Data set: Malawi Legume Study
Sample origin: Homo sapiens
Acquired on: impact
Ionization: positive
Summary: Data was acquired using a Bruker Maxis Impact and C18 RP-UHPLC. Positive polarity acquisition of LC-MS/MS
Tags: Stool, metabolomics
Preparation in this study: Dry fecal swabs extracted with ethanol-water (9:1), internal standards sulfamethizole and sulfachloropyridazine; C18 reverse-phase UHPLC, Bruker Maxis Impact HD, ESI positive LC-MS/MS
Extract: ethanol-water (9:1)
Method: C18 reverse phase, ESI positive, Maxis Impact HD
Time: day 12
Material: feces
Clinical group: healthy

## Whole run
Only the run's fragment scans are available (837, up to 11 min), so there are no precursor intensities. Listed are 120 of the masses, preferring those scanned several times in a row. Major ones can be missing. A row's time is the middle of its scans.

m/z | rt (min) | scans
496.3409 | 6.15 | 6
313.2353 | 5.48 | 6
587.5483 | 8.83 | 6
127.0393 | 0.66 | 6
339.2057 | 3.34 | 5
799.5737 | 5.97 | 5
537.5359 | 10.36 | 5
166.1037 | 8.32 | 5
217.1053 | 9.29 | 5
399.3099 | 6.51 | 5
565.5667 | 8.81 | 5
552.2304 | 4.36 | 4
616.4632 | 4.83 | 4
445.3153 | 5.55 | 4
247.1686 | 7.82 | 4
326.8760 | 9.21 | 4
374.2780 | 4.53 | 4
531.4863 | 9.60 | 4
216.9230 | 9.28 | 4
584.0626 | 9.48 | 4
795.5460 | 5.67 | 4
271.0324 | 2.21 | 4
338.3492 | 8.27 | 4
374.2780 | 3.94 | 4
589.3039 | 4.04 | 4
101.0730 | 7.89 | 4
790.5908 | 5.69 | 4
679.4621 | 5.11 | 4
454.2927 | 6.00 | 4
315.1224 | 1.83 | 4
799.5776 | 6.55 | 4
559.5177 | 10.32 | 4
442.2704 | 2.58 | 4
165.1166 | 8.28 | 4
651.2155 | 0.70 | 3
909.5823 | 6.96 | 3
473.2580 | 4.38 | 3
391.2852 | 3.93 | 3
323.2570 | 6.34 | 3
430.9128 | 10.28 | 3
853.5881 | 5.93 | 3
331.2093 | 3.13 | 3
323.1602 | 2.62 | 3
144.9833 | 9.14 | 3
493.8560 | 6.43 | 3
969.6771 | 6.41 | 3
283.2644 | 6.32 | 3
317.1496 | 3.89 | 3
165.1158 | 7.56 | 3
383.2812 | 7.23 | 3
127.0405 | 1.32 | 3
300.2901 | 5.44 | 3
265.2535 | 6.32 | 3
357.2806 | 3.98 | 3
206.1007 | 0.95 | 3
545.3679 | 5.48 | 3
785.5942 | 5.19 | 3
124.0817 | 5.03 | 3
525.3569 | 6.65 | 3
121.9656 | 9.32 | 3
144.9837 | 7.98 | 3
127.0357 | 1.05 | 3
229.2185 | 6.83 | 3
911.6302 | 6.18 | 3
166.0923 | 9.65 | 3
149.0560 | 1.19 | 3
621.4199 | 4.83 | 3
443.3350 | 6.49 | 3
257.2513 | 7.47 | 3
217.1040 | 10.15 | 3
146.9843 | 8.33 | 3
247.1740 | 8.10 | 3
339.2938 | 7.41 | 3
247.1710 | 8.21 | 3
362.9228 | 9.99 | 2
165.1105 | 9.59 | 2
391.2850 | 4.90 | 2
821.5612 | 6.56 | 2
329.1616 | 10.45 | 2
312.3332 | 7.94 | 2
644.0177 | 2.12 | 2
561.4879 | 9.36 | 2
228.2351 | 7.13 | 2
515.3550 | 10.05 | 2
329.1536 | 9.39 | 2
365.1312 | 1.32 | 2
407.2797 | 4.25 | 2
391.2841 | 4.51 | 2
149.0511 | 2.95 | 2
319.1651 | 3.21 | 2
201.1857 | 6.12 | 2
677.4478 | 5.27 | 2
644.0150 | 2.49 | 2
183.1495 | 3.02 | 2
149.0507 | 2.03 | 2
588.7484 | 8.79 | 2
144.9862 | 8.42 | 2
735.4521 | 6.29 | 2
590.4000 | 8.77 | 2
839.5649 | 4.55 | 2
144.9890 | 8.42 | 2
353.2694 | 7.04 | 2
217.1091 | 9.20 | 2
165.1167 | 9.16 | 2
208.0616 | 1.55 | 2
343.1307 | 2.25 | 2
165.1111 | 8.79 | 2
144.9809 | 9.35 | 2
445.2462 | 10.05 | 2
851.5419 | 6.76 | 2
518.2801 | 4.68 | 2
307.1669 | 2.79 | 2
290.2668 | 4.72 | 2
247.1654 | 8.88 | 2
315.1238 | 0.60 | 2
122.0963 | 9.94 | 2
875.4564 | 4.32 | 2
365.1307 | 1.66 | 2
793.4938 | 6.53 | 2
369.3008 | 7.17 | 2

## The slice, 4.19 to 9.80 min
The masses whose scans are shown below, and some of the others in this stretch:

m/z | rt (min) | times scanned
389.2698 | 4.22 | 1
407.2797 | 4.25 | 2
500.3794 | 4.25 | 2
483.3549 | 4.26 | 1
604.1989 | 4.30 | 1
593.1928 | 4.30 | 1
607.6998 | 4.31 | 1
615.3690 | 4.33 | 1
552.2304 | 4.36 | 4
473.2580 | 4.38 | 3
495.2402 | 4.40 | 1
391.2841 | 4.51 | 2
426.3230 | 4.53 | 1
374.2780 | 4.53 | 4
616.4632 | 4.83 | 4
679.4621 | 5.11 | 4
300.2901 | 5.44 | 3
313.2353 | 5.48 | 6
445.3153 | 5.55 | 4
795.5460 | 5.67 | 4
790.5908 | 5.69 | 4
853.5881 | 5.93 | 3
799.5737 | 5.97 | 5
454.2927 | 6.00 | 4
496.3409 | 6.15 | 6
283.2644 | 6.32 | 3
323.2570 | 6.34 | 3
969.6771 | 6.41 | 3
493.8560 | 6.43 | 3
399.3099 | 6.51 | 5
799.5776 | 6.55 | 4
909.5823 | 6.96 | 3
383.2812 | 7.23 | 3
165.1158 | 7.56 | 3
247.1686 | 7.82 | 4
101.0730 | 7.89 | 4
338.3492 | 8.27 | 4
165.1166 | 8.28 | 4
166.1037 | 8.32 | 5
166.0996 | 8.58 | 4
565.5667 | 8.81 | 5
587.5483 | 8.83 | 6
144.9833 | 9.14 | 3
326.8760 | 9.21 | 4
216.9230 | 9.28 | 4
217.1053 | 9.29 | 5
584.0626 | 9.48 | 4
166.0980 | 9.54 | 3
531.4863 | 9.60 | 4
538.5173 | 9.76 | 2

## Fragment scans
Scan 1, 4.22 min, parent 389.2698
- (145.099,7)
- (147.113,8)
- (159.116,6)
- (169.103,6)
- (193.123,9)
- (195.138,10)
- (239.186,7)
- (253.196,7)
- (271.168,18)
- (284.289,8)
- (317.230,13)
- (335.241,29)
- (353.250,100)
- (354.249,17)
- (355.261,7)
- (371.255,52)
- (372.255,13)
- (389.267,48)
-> Ion formula C24H37O4+; adduct and structure open. Confidence 1.00.
Possible structures (probability): 3,12-Diketocholanic acid, CC(CCC(=O)O)C1CCC2C3CCC4CC(=O)CCC4(C)C3CC(=O)C12C as [M+H]+ 10%; 7-Ketodeoxycholic acid, CC(CCC(=O)O)C1CCC2C3C(=O)CC4CC(O)CCC4(C)C3CC(O)C12C as [M+H-H2O]+ 5%; 7alpha-hydroxy-3-oxochol-4-en-24-oate, CC(CCC(=O)O)C1CCC2C3C(O)CC4=CC(=O)CCC4(C)C3CCC12C as [M+H]+ 4%; none of these 81%
Peak formulas, by exact mass: m/z 159.116 C12H15+; m/z 193.123 C12H17O2+; m/z 195.138 C12H19O2+; m/z 253.196 C19H25+; m/z 271.168 C18H23O2+; m/z 353.250 C24H33O2+ (2 H2O lost); m/z 389.267 C24H37O4+ (precursor)

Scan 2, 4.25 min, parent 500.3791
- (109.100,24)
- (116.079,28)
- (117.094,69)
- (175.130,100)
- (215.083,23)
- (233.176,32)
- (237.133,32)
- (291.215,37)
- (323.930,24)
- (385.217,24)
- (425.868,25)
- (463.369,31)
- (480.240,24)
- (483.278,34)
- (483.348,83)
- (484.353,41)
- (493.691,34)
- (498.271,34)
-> Ion formula C24H54NO9+; adduct and structure open. A better scan would help confirm this. Some main peaks are unassigned, so the spectrum may be mixed.

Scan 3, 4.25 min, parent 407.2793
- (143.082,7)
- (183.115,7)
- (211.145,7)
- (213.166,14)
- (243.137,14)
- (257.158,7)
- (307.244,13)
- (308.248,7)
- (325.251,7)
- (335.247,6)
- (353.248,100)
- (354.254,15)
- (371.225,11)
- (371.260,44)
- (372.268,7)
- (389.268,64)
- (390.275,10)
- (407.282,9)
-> [M+H]+ of C24H38O5; best candidate, uncertain: 3-alpha-7-beta-12-keto, CC(CCC(=O)O)C1CCC2C3C(O)CC4CC(O)CCC4(C)C3CC(=O)C12C. Confidence 0.54.
Possible structures for C24H38O5 [M+H]+ (probability): 3-alpha-7-beta-12-keto, CC(CCC(=O)O)C1CCC2C3C(O)CC4CC(O)CCC4(C)C3CC(=O)C12C 54%; 3alpha,12beta-Dihydroxy-11-oxo-5beta-cholan-24-oic Acid, CC(CCC(=O)O)C1CCC2C3CCC4CC(O)CCC4(C)C3C(=O)C(O)C12C 5%; CC(CCC(=O)O)C1CC(=O)C2C3CCC4CC(O)CCC4(C)C3CC(O)C12C 4%; none of these 37%
Peak formulas, by exact mass: m/z 307.244 C23H31+; m/z 325.251 C23H33O+; m/z 353.248 C24H33O2+ (3 H2O lost); m/z 371.260 C24H35O3+ (2 H2O lost); m/z 389.268 C24H37O4+ (H2O lost); m/z 407.282 C24H39O5+ (precursor)

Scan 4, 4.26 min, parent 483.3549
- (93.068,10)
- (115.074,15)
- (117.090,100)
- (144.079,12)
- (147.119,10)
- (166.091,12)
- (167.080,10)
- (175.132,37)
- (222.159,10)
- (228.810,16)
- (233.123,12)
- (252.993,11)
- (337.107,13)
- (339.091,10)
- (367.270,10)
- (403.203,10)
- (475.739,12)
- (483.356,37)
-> [M+H]+ of C24H50O9; best candidate, uncertain: PPG (8), CC(O)COC(C)COC(C)COC(C)COC(C)COC(C)COC(C)COC(C)CO. Confidence 0.63. Class: Organooxygen compounds.
Possible structures for C24H50O9 [M+H]+ (probability): PPG (8), CC(O)COC(C)COC(C)COC(C)COC(C)COC(C)COC(C)COC(C)CO 63%; CC(O)COC(C)COC(C)COC(C)COCC(C)OCC(C)OCC(C)OCC(C)O 4%; none of these 33%
Peak formulas, by exact mass: m/z 115.074 C6H11O2+; m/z 117.090 C6H13O2+; m/z 175.132 C9H19O3+; m/z 367.270 C18H39O7+; m/z 483.356 C24H51O9+ (precursor)

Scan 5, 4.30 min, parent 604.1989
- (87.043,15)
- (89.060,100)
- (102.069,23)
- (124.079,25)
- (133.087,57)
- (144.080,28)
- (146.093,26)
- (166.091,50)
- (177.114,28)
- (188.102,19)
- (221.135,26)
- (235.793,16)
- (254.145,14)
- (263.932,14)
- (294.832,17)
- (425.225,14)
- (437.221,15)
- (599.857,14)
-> Fragments with one fitting formula: 89.060 C4H9O2+, 87.043 C4H7O2+. No formula scored well. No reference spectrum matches.

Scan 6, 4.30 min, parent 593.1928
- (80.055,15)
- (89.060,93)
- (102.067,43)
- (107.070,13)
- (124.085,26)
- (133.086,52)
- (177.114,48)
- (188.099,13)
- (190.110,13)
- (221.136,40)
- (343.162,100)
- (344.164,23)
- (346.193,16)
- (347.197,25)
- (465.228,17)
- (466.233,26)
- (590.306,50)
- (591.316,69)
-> Fragments with one fitting formula: 107.070 C4H11O3+, 89.060 C4H9O2+. No formula scored well. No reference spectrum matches.

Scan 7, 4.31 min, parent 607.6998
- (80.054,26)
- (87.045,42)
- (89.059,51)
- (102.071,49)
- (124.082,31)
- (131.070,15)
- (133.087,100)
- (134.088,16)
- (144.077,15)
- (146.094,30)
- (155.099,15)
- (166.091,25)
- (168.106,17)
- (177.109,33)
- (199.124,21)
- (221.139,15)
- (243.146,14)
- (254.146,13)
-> Fragments with one fitting formula: 89.059 C4H9O2+, 87.045 C4H7O2+. No formula scored well. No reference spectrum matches.

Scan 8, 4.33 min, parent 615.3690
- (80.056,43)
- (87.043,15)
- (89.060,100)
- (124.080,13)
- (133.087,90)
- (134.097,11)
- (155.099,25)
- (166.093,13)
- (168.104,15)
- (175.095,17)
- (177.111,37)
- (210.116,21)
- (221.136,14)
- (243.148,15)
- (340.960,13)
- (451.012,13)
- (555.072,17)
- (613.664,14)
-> Fragments with one fitting formula: 134.097 C9H12N+, 89.060 C4H9O2+. No formula scored well. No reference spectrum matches.

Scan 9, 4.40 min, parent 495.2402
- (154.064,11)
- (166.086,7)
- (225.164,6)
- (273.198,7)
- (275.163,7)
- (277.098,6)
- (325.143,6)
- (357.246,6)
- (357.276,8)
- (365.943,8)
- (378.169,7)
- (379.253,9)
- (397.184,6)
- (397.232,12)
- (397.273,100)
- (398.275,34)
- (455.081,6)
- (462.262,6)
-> Best ion formula, uncertain: C24H40NaO7S+. Confidence 0.58. Class: Steroids and steroid derivatives.
Possible structures for C24H40O7S [M+Na]+ (probability): CC(CCC(=O)O)C1CCC2C3CCC4CC(OS(=O)(=O)O)CCC4(C)C3CC(O)C12C 23%; Chenodeoxycholic acid sulfate, CC(CCC(=O)O)C1CCC2C3C(OS(=O)(=O)O)CC4CC(O)CCC4(C)C3CCC12C 4%; deoxycholic acid 12-sulfate, CC(CCC(=O)O)C1CCC2C3CCC4CC(O)CCC4(C)C3CC(OS(=O)(=O)O)C12C 3%; none of these 70%
Peak formulas, by exact mass: m/z 325.143 C15H26NaO4S+; m/z 357.276 C22H38NaO2+; m/z 397.273 C24H38NaO3+ (H2O4S lost)

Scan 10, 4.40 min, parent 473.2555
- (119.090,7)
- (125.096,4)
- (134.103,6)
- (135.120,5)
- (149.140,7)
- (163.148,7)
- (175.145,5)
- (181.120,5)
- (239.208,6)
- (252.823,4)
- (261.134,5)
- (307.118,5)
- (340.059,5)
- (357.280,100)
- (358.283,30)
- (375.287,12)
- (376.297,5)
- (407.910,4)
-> Ion C24H41O7S+, likely [M+H]+ of C24H40O7S; structure open. Confidence 0.81. Class: Steroids and steroid derivatives.
Peak formulas, by exact mass: m/z 119.090 C6H15S+; m/z 125.096 C8H13O+; m/z 163.148 C12H19+; m/z 261.134 C12H21O6+; m/z 357.280 C21H41O2S+; m/z 375.287 C24H39O3+ (H2O4S lost)

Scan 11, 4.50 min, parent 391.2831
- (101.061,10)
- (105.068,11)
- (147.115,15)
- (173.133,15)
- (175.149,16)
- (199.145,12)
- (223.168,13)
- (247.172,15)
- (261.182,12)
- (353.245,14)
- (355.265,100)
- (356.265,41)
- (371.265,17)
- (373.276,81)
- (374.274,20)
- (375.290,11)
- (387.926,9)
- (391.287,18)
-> Ion formula C24H39O4+; adduct and structure open. Confidence 0.98.
Peak formulas, by exact mass: m/z 101.061 C5H9O2+; m/z 173.133 C13H17+; m/z 175.149 C13H19+; m/z 355.265 C24H35O2+ (2 H2O lost); m/z 373.276 C24H37O3+ (H2O lost); m/z 391.287 C24H39O4+ (precursor)

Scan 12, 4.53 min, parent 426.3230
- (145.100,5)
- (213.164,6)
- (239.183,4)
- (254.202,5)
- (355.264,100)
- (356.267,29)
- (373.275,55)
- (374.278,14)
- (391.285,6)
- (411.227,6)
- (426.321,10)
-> cholic acid, C24H40O5, [M+NH4]+, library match (level 2). SMILES CC(CCC(=O)O)C1CCC2C3C(O)CC4CC(O)CCC4(C)C3CC(O)C12C.
Peak formulas, by exact mass: m/z 145.100 C11H13+; m/z 213.164 C16H21+; m/z 355.264 C24H35O2+; m/z 373.275 C24H37O3+ (2 H2O + NH3 lost); m/z 391.285 C24H39O4+ (H2O + NH3 lost); m/z 426.321 C24H44NO5+ (precursor)

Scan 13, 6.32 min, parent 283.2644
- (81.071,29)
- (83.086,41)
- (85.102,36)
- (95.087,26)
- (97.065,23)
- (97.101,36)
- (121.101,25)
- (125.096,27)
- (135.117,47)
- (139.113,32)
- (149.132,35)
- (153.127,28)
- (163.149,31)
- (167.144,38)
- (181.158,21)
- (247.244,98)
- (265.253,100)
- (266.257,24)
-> Ion formula C18H35O2+; adduct and structure open. Confidence 1.00.
Peak formulas, by exact mass: m/z 81.071 C6H9+; m/z 83.086 C6H11+; m/z 85.102 C6H13+; m/z 95.087 C7H11+; m/z 97.065 C6H9O+; m/z 97.101 C7H13+; m/z 121.101 C9H13+; m/z 125.096 C8H13O+; m/z 135.117 C10H15+; m/z 139.113 C9H15O+; m/z 149.132 C11H17+; m/z 153.127 C10H17O+; m/z 167.144 C11H19O+; m/z 181.158 C12H21O+; m/z 247.244 C18H31+ (2 H2O lost); m/z 265.253 C18H33O+ (H2O lost)

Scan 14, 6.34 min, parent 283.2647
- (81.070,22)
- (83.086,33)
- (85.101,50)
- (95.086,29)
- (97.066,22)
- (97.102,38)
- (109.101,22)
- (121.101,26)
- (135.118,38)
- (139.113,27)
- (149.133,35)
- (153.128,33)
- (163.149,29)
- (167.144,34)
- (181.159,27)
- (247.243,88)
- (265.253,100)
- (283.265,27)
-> Ion formula C18H35O2+; adduct and structure open. Confidence 1.00.
Peak formulas, by exact mass: m/z 81.070 C6H9+; m/z 83.086 C6H11+; m/z 85.101 C6H13+; m/z 95.086 C7H11+; m/z 97.066 C6H9O+; m/z 97.102 C7H13+; m/z 109.101 C8H13+; m/z 121.101 C9H13+; m/z 135.118 C10H15+; m/z 139.113 C9H15O+; m/z 149.133 C11H17+; m/z 153.128 C10H17O+; m/z 167.144 C11H19O+; m/z 181.159 C12H21O+; m/z 247.243 C18H31+ (2 H2O lost); m/z 265.253 C18H33O+ (H2O lost); m/z 283.265 C18H35O2+ (precursor)

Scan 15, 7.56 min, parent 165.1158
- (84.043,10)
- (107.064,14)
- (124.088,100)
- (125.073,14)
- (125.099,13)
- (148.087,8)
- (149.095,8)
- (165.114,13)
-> Ion formula C8H13N4+; adduct and structure open. Confidence 0.91.
Peak formulas, by exact mass: m/z 124.088 C6H10N3+ (C2H3N lost); m/z 148.087 C8H10N3+ (NH3 lost); m/z 165.114 C8H13N4+ (precursor)

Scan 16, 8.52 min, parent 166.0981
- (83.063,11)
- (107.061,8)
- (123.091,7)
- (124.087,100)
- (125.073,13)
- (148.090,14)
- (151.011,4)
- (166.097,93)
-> Ion C8H12N3O+, likely [M+H]+ of C8H11N3O; structure open. Confidence 0.97.
Possible structures for C8H11N3O [M+H]+ (probability): N-(2,5-dimethylpyrimidin-4-yl)acetamide, CC(=O)Nc1nc(C)ncc1C (in silico) 5%; N-(4,6-dimethylpyrimidin-2-yl)acetamide, CC(=O)Nc1nc(C)cc(C)n1 4%; CC(=O)Nc1cnc(C)nc1C (in silico) 3%; none of these 88%
Peak formulas, by exact mass: m/z 107.061 C6H7N2+ (C2H5NO lost); m/z 123.091 C7H11N2+ (HNCO lost); m/z 124.087 C6H10N3+ (C2H2O lost); m/z 166.097 C8H12N3O+ (precursor)

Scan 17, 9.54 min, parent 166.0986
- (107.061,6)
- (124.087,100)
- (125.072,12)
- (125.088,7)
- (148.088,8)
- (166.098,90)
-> Ion C8H12N3O+, likely [M+H]+ of C8H11N3O; structure open. Confidence 0.98.
Possible structures for C8H11N3O [M+H]+ (probability): N-(4,6-dimethylpyrimidin-2-yl)acetamide, CC(=O)Nc1nc(C)cc(C)n1 5%; N-(2,5-dimethylpyrimidin-4-yl)acetamide, CC(=O)Nc1nc(C)ncc1C (in silico) 5%; none of these 90%
Peak formulas, by exact mass: m/z 107.061 C6H7N2+ (C2H5NO lost); m/z 124.087 C6H10N3+ (C2H2O lost); m/z 125.072 C6H9N2O+ (C2H3N lost); m/z 148.088 C8H10N3+ (H2O lost); m/z 166.098 C8H12N3O+ (precursor)

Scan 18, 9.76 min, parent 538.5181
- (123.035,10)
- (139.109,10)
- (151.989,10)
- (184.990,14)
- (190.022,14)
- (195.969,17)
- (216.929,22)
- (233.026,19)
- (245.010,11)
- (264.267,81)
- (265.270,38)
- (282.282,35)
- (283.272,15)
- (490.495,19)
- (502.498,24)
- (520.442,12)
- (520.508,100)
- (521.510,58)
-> [M+H]+ of Cer 18:1;O2/16:0, C34H67NO3 (rule-based lipid annotation). Double-bond positions are not determined.
Peak formulas, by exact mass: m/z 264.267 C18H34N+; m/z 490.495 C33H64NO+ (CH4O2 lost); m/z 502.498 C34H64NO+ (2 H2O lost); m/z 520.508 C34H66NO2+ (H2O lost)

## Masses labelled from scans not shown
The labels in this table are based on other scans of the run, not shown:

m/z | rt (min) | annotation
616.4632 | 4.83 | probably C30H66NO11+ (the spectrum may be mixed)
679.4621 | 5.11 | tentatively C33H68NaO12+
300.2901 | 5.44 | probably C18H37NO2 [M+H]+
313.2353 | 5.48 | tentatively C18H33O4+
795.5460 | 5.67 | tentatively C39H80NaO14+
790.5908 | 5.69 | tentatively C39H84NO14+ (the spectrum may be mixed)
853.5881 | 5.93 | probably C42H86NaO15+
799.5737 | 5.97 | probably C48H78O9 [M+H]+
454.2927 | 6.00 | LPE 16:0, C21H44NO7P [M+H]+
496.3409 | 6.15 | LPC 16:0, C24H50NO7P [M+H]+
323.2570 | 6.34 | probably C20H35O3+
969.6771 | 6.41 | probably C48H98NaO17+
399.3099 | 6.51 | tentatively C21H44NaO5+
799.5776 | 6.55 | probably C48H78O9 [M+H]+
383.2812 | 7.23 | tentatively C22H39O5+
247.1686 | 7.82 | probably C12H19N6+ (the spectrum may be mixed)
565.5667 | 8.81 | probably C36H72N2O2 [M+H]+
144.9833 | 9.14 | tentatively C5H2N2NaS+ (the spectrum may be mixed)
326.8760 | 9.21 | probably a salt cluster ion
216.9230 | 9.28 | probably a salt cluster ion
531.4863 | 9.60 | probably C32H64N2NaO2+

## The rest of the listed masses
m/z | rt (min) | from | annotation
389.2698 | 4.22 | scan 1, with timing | probably [M+H-H2O]+ of the molecule that gives 407.2797 (tentatively 3-alpha-7-beta-12-keto)
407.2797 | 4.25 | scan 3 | tentatively 3-alpha-7-beta-12-keto, C24H38O5 [M+H]+
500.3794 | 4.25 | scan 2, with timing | probably [M+NH4]+ of the molecule that gives 483.3549 (tentatively PPG (8)), usually a lab contaminant
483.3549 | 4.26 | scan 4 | tentatively PPG (8), C24H50O9 [M+H]+, usually a lab contaminant
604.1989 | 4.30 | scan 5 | unlabelled
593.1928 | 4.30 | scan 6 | unlabelled
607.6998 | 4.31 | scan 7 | unlabelled
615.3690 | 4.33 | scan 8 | unlabelled
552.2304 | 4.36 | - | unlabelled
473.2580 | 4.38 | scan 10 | probably C24H40O7S [M+H]+
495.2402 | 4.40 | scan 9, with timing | probably [M+Na]+ of the molecule that gives 473.2580 (C24H40O7S)
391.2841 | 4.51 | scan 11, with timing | probably [M+H-H2O]+ of the molecule that gives 426.3230 (putatively cholic acid)
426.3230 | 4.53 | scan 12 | putatively cholic acid, C24H40O5 [M+NH4]+
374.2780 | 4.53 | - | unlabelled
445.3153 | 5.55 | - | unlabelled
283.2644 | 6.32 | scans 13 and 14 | C18H35O2+
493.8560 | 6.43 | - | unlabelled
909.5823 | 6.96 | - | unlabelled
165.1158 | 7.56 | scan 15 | C8H13N4+
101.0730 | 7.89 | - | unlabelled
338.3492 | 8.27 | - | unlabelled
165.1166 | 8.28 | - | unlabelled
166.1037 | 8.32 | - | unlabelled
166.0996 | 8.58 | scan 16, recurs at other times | probably C8H11N3O [M+H]+ (perhaps background, or a peak's tail)
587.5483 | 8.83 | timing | probably [M+Na]+ of the molecule that gives 565.5667 (C36H72N2O2)
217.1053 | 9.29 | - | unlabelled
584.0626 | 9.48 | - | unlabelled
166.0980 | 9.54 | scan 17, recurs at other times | probably C8H11N3O [M+H]+ (perhaps background, or a peak's tail)
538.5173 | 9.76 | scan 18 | Cer 18:1;O2/16:0, C34H67NO3 [M+H]+

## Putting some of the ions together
- At 4.25 min, 2 masses probably come from one molecule, tentatively 3-alpha-7-beta-12-keto (C24H38O5): 407.2797 [M+H]+ and 389.2698 [M+H-H2O]+.
- At 4.26 min, 2 masses probably come from one molecule, tentatively PPG (8) (C24H50O9), usually a lab contaminant: 483.3549 [M+H]+ and 500.3794 [M+NH4]+.
- At 4.38 min, 2 masses probably come from one molecule, C24H40O7S: 473.2580 [M+H]+ and 495.2402 [M+Na]+.
- At 4.53 min, 2 masses probably come from one molecule, putatively cholic acid (C24H40O5): 426.3230 [M+NH4]+ and 391.2841 [M+H-H2O]+.
- At 8.81 min, 2 masses probably come from one molecule, C36H72N2O2: 565.5667 [M+H]+ and 587.5483 [M+Na]+.